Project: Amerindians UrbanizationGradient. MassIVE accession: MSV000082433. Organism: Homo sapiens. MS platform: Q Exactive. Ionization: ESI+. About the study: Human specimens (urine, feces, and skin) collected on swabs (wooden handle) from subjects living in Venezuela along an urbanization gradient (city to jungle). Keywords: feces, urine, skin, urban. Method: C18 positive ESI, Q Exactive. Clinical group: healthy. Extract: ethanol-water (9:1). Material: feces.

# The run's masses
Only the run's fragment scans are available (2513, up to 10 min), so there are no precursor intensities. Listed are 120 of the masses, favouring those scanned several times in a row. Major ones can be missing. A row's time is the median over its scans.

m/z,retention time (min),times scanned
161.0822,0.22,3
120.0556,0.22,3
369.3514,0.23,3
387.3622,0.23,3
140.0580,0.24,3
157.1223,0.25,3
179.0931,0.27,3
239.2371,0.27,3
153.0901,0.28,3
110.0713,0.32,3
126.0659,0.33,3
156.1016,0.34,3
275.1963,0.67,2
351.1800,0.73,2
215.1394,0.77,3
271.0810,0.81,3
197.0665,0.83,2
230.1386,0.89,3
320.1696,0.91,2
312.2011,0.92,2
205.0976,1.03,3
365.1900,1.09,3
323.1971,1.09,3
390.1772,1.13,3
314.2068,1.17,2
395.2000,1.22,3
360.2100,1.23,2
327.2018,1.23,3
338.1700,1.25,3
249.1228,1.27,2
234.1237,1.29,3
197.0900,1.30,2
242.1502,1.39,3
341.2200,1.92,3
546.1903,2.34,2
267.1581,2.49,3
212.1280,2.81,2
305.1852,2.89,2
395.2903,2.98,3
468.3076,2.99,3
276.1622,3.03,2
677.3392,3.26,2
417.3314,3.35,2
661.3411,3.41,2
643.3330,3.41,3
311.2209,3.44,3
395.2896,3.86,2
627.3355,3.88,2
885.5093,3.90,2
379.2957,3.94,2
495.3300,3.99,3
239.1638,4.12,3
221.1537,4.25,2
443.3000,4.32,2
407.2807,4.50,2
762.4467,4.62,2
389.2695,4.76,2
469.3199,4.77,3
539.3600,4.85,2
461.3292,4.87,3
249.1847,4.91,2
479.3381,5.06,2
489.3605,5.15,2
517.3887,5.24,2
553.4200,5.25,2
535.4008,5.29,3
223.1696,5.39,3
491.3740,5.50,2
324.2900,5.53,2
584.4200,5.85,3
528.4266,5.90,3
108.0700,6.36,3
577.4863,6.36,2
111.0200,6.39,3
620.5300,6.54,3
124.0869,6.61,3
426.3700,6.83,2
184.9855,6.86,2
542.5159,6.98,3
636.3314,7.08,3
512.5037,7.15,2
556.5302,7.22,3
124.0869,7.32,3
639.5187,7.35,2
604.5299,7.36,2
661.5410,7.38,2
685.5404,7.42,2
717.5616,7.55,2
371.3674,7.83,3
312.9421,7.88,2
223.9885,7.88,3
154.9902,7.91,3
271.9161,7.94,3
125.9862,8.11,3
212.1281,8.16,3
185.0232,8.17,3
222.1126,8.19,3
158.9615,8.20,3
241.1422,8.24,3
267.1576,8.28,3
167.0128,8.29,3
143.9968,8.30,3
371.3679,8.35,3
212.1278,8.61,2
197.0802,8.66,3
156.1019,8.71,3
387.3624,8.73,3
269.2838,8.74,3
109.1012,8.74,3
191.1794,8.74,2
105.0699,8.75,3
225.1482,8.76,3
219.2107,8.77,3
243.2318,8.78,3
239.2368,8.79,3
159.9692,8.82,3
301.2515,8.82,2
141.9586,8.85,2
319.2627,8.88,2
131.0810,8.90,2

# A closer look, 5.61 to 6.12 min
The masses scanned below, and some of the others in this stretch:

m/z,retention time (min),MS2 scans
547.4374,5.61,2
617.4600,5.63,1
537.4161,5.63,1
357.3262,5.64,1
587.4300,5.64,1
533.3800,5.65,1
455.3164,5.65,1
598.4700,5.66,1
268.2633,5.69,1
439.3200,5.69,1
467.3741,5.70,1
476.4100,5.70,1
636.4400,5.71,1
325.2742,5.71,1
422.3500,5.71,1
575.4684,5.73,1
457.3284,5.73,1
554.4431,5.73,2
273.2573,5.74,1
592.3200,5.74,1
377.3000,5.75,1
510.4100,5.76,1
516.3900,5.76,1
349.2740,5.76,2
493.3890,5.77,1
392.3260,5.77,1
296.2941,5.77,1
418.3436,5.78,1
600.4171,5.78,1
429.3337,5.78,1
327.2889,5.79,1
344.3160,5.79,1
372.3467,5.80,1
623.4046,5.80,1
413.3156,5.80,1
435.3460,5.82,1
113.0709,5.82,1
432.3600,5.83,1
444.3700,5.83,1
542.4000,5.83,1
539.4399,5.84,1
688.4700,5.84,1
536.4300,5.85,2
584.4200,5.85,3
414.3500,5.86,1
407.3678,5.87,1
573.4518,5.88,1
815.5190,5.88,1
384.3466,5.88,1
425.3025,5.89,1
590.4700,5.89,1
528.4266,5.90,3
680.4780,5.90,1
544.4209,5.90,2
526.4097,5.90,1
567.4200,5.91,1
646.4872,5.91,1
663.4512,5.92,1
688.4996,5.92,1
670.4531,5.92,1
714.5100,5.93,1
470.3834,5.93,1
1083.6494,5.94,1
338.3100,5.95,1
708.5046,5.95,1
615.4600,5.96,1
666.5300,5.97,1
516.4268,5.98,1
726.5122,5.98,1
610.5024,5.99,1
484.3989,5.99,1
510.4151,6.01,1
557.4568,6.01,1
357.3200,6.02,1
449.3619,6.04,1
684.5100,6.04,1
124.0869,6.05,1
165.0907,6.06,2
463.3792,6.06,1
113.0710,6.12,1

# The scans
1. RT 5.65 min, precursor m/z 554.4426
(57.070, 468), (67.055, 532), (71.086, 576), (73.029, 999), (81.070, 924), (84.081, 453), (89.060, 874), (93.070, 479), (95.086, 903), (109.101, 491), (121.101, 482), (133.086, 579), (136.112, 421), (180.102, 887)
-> Fragment formulas: 180.102 C10H14NO2+, 95.086 C7H11+, 81.070 C6H9+, 73.029 C3H5O2+. Ion formula C32H60NO6+; adduct and structure open. Confidence 0.92.

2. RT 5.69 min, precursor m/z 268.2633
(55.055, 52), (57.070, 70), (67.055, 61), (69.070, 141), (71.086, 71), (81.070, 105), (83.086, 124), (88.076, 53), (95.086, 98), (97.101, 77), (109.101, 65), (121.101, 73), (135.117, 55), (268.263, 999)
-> Fragments: 97.101 C7H13+, 95.086 C7H11+, 83.086 C6H11+, 81.070 C6H9+, 71.086 C5H11+, 69.070 C5H9+. Ion formula C17H34NO+; adduct and structure open. Confidence 0.99.

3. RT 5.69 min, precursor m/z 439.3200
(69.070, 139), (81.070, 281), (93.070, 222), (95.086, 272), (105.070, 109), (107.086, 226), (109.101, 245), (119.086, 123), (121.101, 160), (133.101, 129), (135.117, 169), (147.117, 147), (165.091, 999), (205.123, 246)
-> Fragment formulas: 205.123 C13H17O2+, 165.091 C10H13O2+, 95.086 C7H11+, 81.070 C6H9+. Ion formula C29H43O3+; adduct and structure open. Confidence 1.00. Likely class: Prenol lipids.

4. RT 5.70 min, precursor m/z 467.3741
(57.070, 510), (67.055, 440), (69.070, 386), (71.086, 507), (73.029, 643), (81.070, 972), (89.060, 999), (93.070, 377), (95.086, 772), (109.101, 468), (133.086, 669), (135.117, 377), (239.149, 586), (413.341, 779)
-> Fragment formulas: 413.341 C28H45O2+, 81.070 C6H9+. Ion formula C28H51O5+; adduct and structure open. Confidence 0.99.

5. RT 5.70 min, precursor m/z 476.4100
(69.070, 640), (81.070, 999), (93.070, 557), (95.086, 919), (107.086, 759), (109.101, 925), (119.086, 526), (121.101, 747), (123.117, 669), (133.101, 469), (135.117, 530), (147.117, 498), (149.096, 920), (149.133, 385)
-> Fragment formulas: 149.096 C10H13O+, 109.101 C8H13+, 95.086 C7H11+, 81.070 C6H9+. Likely formula C30H50O3 ([M+NH4]+, ion C30H54NO3+). Confidence 0.93.

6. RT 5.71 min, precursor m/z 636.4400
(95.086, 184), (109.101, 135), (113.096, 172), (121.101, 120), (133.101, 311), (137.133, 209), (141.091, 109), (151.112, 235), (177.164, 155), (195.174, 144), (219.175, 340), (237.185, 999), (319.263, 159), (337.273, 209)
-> Formula candidates: C36H63NO6P+, score 0.20. Fragments with one fitting formula: 137.133 C10H17+, 109.101 C8H13+, 95.086 C7H11+.

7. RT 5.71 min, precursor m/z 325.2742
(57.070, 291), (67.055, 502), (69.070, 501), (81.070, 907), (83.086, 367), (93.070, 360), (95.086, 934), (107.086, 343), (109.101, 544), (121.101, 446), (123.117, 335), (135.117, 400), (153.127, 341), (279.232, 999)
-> Ion formula C20H37O3+; adduct and structure open. Confidence 1.00.

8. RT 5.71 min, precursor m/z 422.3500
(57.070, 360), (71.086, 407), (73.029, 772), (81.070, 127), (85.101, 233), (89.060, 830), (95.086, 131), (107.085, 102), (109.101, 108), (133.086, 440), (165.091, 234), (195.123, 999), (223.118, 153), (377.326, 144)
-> Fragment formulas: 195.123 C8H19O5+, 73.029 C3H5O2+. Likely formula C22H44O6 ([M+NH4]+, ion C22H48NO6+). Confidence 0.90. Likely class: Carboxylic acids and derivatives.
Ranked candidates for C22H44O6 [M+NH4]+:
CCCCCCCCCCCCCOCCOCCOCCOCCOC=O (in silico) 20%
something else 80%

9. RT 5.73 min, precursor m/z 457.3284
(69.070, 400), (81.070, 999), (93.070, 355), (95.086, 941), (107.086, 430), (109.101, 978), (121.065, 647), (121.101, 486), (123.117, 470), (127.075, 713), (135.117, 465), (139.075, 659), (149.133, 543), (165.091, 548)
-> Fragments: 109.101 C8H13+, 95.086 C7H11+, 81.070 C6H9+. Ion formula C29H45O4+; adduct and structure open. Confidence 0.99.

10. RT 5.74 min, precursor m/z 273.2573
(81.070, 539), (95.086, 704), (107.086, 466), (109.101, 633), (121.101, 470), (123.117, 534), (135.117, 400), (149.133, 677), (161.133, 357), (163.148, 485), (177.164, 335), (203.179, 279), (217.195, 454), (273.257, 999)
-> Peaks explained: 163.148 C12H19+, 149.133 C11H17+, 123.117 C9H15+, 109.101 C8H13+, 95.086 C7H11+, 81.070 C6H9+. Ion formula C20H33+; adduct and structure open. Confidence 1.00.

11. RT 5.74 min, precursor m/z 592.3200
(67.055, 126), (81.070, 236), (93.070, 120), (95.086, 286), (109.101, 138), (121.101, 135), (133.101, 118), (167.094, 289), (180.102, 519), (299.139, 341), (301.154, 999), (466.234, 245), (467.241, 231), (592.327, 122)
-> Fragments with one fitting formula: 109.101 C8H13+, 95.086 C7H11+, 93.070 C7H9+, 81.070 C6H9+, 67.055 C5H7+.

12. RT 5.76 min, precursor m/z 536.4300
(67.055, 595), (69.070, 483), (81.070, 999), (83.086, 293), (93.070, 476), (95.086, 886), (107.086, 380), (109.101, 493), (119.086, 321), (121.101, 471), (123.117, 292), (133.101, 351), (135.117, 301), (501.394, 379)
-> Fragment formulas: 95.086 C7H11+, 81.070 C6H9+, 67.055 C5H7+. Best formula C32H54O5 as [M+NH4]+; not identified further.

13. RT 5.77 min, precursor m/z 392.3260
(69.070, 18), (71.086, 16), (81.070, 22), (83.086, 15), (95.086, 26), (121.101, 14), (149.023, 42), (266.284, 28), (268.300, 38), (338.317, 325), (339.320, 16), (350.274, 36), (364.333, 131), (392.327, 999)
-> Formula candidates: C23H42N3O2+, score 0.22. Mass differences fit CO to 364.333. Fragments with one fitting formula: 95.086 C7H11+, 81.070 C6H9+, 69.070 C5H9+.

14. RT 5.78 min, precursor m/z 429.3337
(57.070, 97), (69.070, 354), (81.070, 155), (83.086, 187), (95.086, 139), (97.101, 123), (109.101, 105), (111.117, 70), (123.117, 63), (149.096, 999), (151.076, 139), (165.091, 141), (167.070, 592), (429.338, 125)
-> Peaks explained: 167.070 C9H11O3+, 149.096 C10H13O+, 83.086 C6H11+, 69.070 C5H9+. Ion formula C28H45O3+; adduct and structure open. Confidence 0.99.

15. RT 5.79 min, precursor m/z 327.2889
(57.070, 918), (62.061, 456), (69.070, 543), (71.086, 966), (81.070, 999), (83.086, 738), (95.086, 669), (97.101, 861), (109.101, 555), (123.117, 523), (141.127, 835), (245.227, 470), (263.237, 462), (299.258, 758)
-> Assigned ions: 81.070 C6H9+, 71.086 C5H11+. Likely formula C20H38O3 ([M+H]+, ion C20H39O3+). Confidence 0.96.
Ranked candidates for C20H38O3 [M+H]+:
ethyl 10-oxooctadecanoate, CCCCCCCCC(=O)CCCCCCCCC(=O)OCC 24%
something else 76%

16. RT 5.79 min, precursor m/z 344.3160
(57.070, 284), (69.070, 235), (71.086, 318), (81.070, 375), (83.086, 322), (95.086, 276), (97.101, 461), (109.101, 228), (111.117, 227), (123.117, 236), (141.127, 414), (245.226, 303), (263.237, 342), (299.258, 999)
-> Comes out with scan 15, and the two masses fit one molecule, C20H38O3, as [M+H]+ there and [M+NH4]+ here. That would make the ion C20H42NO3+.

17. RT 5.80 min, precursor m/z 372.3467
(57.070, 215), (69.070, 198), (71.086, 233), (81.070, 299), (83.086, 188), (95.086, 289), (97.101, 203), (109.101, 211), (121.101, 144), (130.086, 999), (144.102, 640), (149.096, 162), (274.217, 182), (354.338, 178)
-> Fragment formulas: 144.102 C7H14NO2+, 130.086 C6H12NO2+, 95.086 C7H11+, 81.070 C6H9+, 71.086 C5H11+, 57.070 C4H9+. Likely formula C22H45NO3 ([M+H]+, ion C22H46NO3+). Confidence 0.88.
Ranked candidates for C22H45NO3 [M+H]+:
CCCCCCCCCCCCCCCCCCNC(C(=O)O)C(C)O 44%
something else 56%

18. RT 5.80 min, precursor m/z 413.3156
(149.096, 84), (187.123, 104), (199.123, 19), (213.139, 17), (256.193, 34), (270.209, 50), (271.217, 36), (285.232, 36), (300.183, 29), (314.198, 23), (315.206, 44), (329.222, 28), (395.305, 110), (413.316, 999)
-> Fragments: 395.305 C26H39N2O+, 315.206 C19H27N2O2+, 187.123 C12H15N2+, 149.096 C10H13O+. Ion formula probably C26H41N2O2+. Confidence 0.69.

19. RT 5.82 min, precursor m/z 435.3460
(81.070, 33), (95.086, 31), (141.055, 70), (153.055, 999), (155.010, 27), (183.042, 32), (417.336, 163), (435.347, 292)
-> Fragment formulas: 417.336 C27H45O3+, 153.055 C8H9O3+, 141.055 C7H9O3+. Ion formula C27H47O4+; adduct and structure open. Confidence 1.00.

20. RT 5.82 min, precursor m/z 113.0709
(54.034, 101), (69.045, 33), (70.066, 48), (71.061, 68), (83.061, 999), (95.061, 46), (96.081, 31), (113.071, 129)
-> Assigned ions: 83.061 C4H7N2+, 71.061 C3H7N2+, 70.066 C4H8N+, 54.034 C3H4N+. Ion formula C5H9N2O+; adduct and structure open. Confidence 1.00.
Ranked candidates for C5H8N2O [M+H]+:
2H-pyrimidin-1-ylmethanol, OCN1C=CC=NC1 24%
N#CCCN1COC1 (in silico) 3%
something else 73%

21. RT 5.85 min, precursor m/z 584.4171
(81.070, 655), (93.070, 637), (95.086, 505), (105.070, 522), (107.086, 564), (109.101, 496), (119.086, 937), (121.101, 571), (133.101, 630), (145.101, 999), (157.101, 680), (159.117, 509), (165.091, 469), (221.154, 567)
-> Fragment formulas: 221.154 C14H21O2+, 157.101 C12H13+, 145.101 C11H13+, 119.086 C9H11+, 93.070 C7H9+, 81.070 C6H9+. Level 3: related to the [M+NH4]+ ion of alisol A 24-acetate, CC(=O)OC(C(O)CC(C)C1=C2CC(O)C3C4(C)CCC(=O)C(C)(C)C4CCC3(C)C2(C)CC1)C(C)(C)O, with +H2O2 (+34.0055 Da). Formula C32H54O8, [M+NH4]+. The link is tentative.

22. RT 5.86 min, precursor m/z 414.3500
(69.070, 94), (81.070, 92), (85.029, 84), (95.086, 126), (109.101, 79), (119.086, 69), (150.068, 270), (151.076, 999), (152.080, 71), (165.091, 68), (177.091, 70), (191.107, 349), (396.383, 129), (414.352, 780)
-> Formula candidates: C24H49NO2P+, score 0.18. Fragments with one fitting formula: 109.101 C8H13+, 95.086 C7H11+, 85.029 C4H5O2+, 81.070 C6H9+, 69.070 C5H9+.

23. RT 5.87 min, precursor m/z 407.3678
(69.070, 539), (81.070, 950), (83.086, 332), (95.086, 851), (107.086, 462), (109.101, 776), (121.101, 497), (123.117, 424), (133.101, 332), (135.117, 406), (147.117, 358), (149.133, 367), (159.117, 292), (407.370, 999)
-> Peaks explained: 123.117 C9H15+, 109.101 C8H13+, 107.086 C8H11+, 95.086 C7H11+, 81.070 C6H9+, 69.070 C5H9+. Ion formula C30H47+; adduct and structure open. Confidence 0.97.

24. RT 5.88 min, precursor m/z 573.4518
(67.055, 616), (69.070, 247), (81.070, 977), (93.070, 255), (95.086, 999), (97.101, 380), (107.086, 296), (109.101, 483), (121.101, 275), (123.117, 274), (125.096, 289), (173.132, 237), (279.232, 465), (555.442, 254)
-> Fragment formulas: 279.232 C18H31O2+, 109.101 C8H13+, 97.101 C7H13+, 95.086 C7H11+, 81.070 C6H9+, 67.055 C5H7+. Level 3: related to the [M+H]+ ion of 4,5,9,9,13,20,20-heptamethyl-24-oxahexacyclo[17.3.2.0<1,18>.0<4,17>.0<5,14>.0< 8,13>]tetracos-10-yl acetate, CC(=O)OC1CCC2(C)C(CCC3(C)C2CCC2C4C5OCC4(CCC5(C)C)CCC23C)C1(C)C, with +C4H8O2 (+88.0524 Da). Ion C36H61O5+, neutral C36H60O5. The scaffold is a hypothesis.

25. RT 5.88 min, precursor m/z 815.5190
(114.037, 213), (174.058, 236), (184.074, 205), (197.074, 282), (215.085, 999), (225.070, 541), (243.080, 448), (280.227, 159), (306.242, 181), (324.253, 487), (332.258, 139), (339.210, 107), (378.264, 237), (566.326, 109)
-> Unknown.

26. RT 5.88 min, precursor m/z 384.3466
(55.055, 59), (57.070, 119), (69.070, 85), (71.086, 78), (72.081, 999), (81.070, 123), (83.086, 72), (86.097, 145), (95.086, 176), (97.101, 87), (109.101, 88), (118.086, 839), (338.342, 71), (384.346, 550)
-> Fragments: 118.086 C5H12NO2+, 72.081 C4H10N+. Likely formula C23H45NO3 ([M+H]+, ion C23H46NO3+). Confidence 0.98.
Ranked candidates for C23H45NO3 [M+H]+:
2-(octadecanoylamino)pentanoic acid, CCCCCCCCCCCCCCCCCC(=O)NC(CCC)C(=O)O 7%
N-Stearoyl valine, CCCCCCCCCCCCCCCCCC(=O)NC(C(=O)O)C(C)C 4%
something else 89%

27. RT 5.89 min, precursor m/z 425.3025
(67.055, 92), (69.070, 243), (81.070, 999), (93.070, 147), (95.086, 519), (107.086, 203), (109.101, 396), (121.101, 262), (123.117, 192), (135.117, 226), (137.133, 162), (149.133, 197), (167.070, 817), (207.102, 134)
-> Fragment formulas: 167.070 C9H11O3+, 81.070 C6H9+. Likely formula C28H40O3 ([M+H]+, ion C28H41O3+). Confidence 0.92.
Ranked candidates for C28H40O3 [M+H]+:
COC1=CC(=O)C(C)=C(CC=C(C)CCC=C(C)CCC=C(C)CCC=C(C)C)C1=O 45%
COC1=CC(=O)C(CC=C(C)CCC=C(C)CCC=C(C)CCC=C(C)C)=C(C)C1=O (in silico) 3%
something else 52%

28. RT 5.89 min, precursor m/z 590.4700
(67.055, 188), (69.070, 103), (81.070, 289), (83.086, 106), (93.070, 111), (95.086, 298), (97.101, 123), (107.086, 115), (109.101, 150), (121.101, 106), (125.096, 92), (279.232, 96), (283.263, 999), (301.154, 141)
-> Fragments with one fitting formula: 109.101 C8H13+, 97.101 C7H13+, 95.086 C7H11+, 81.070 C6H9+, 67.055 C5H7+.

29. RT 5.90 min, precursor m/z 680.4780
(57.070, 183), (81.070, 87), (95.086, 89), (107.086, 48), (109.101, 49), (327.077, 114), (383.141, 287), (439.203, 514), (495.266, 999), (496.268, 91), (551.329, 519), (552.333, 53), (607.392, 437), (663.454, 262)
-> Assigned product ions: 551.329 C34H48O4P+, 495.266 C30H40O4P+, 439.203 C26H32O4P+. [M+NH4]+ of C42H63O4P, probably Tris(2,4-di-tert-butylphenyl)phosphate, CC(C)(C)c1ccc(OP(=O)(Oc2ccc(C(C)(C)C)cc2C(C)(C)C)Oc2ccc(C(C)(C)C)cc2C(C)(C)C)c(C(C)(C)C)c1. Confidence 0.84.
Ranked candidates for C42H63O4P [M+NH4]+:
Tris(2,4-di-tert-butylphenyl)phosphate, CC(C)(C)c1ccc(OP(=O)(Oc2ccc(C(C)(C)C)cc2C(C)(C)C)Oc2ccc(C(C)(C)C)cc2C(C)(C)C)c(C(C)(C)C)c1 84%
something else 16%

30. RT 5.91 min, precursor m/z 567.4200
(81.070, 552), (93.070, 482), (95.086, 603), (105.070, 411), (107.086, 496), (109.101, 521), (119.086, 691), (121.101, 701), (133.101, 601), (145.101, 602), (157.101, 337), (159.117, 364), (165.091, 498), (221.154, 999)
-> Assigned product ions: 221.154 C14H21O2+, 119.086 C9H11+, 95.086 C7H11+. Likely formula C40H54O2 ([M+H]+, ion C40H55O2+). Confidence 0.80.
Ranked candidates for C40H54O2 [M+H]+:
Diatoxanthin, CC(C#CC1=C(C)CC(O)CC1(C)C)=CC=CC(C)=CC=CC=C(C)C=CC=C(C)C=CC1=C(C)CC(O)CC1(C)C 7%
CC(C#CC1=C(C)CCCC1(C)C)=CC=CC(C)=CC=CC=C(C)C=CC=C(C)C=CC12OC(CC1(C)C)CC2(C)O (in silico) 3%
something else 90%

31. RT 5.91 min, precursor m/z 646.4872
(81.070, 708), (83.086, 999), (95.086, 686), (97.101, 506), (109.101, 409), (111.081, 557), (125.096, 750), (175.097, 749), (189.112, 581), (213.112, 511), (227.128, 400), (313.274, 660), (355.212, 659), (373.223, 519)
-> Fragments: 175.097 C8H15O4+, 125.096 C8H13O+, 83.086 C6H11+. Ion formula C35H68NO9+; adduct and structure open. Confidence 0.99.

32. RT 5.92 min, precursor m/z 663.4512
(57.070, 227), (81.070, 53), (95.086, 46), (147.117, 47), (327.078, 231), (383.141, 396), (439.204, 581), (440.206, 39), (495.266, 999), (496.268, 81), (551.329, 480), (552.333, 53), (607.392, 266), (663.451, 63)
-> Elutes with scan 29, and together they fit one molecule, C42H63O4P, as [M+NH4]+ there and [M+H]+ here. So this ion is probably C42H64O4P+.

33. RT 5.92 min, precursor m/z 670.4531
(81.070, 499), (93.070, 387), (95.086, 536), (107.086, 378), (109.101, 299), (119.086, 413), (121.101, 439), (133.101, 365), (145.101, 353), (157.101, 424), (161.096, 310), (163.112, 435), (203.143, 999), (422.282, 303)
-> Peaks explained: 203.143 C14H19O+, 163.112 C11H15O+, 157.101 C12H13+, 119.086 C9H11+, 95.086 C7H11+, 81.070 C6H9+. The ion is best explained as C36H64NO10+.

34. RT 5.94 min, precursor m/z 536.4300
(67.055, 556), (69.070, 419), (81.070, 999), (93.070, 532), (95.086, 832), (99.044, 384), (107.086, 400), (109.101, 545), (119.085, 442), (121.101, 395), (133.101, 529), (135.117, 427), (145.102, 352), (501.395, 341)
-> Fragment formulas: 95.086 C7H11+, 81.070 C6H9+, 67.055 C5H7+. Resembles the [M+NH4]+ spectrum of alisol A 24-acetate (CC(=O)OC(C(O)CC(C)C1=C2CC(O)C3C4(C)CCC(=O)C(C)(C)C4CCC3(C)C2(C)CC1)C(C)(C)O, m/z 550.4102); the precursor differs by +H2 -O. Likely C32H54O5, observed as [M+NH4]+. The link is tentative.

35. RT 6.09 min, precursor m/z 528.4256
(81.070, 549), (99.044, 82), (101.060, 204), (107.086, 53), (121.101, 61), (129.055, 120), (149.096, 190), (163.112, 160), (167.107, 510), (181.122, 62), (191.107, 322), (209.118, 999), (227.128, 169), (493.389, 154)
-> Assigned ions: 209.118 C12H17O3+, 191.107 C12H15O2+, 167.107 C10H15O2+, 81.070 C6H9+. Likely formula C30H54O6 ([M+NH4]+, ion C30H58NO6+). Confidence 0.96.

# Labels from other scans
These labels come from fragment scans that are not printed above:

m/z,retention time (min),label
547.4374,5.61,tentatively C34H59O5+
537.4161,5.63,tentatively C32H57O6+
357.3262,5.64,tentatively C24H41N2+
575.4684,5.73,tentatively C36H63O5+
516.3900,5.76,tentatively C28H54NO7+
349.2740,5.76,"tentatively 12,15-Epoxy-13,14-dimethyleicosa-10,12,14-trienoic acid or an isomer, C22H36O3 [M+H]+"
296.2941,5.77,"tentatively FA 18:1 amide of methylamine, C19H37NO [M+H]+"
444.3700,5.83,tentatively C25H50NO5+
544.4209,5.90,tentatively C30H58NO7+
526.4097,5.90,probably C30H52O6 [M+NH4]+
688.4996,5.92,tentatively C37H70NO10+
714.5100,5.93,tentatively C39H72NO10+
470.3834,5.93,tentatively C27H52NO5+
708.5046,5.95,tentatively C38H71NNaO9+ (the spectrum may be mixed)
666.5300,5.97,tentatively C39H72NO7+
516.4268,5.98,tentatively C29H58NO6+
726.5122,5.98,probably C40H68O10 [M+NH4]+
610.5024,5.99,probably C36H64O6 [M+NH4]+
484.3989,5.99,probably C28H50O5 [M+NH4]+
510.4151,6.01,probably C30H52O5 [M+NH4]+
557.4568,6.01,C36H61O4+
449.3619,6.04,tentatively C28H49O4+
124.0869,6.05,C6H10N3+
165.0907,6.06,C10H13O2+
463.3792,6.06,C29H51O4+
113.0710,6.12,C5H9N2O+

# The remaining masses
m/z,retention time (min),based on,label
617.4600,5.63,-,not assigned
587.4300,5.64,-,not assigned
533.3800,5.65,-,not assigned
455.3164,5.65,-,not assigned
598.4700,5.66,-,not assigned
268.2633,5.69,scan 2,C17H34NO+
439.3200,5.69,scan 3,C29H43O3+
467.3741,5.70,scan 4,C28H51O5+
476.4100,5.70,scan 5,probably C30H50O3 [M+NH4]+
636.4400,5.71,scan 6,not assigned
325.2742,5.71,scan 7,C20H37O3+
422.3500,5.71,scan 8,probably C22H44O6 [M+NH4]+
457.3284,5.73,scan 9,C29H45O4+
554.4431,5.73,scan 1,C32H60NO6+
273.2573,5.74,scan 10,C20H33+
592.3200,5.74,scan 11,not assigned
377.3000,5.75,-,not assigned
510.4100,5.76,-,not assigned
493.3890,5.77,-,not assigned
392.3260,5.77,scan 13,not assigned
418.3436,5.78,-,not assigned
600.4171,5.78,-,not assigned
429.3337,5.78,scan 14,C28H45O3+
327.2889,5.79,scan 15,probably C20H38O3 [M+H]+
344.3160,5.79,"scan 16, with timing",probably [M+NH4]+ of the molecule that gives 327.2889 (C20H38O3)
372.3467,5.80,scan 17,probably C22H45NO3 [M+H]+
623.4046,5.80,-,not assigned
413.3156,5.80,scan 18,tentatively C26H41N2O2+
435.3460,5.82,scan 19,C27H47O4+
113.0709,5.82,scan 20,C5H9N2O+
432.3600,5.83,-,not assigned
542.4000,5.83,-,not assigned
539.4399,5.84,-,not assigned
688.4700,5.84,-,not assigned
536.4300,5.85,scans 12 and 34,probably C32H54O5 [M+NH4]+
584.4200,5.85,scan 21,probably C32H54O8 [M+NH4]+
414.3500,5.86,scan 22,not assigned
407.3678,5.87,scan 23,C30H47+
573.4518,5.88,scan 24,probably C36H60O5 [M+H]+
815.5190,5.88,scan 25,not assigned
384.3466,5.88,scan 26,probably C23H45NO3 [M+H]+
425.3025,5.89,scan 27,probably C28H40O3 [M+H]+
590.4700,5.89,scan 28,not assigned
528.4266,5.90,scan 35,probably C30H54O6 [M+NH4]+
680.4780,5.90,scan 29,"likely Tris(2,4-di-tert-butylphenyl)phosphate, C42H63O4P [M+NH4]+, usually a lab contaminant"
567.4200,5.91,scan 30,probably C40H54O2 [M+H]+
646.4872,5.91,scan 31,C35H68NO9+
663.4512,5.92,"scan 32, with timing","probably [M+H]+ of the molecule that gives 680.4780 (likely Tris(2,4-di-tert-butylphenyl)phosphate), usually a lab contaminant"
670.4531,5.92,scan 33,C36H64NO10+
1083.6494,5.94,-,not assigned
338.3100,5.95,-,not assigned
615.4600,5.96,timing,probably [M+Na]+ of the molecule that gives 610.5024 (C36H64O6)
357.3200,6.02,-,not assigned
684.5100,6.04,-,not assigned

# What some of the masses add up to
- At 5.79 min, 2 masses probably come from one molecule, C20H38O3: 327.2889 [M+H]+ and 344.3160 [M+NH4]+.
- At 5.90 min, 2 masses probably come from one molecule, likely Tris(2,4-di-tert-butylphenyl)phosphate (C42H63O4P), usually a lab contaminant: 680.4780 [M+NH4]+ and 663.4512 [M+H]+.
- At 5.99 min, 2 masses probably come from one molecule, C36H64O6: 610.5024 [M+NH4]+ and 615.4600 [M+Na]+.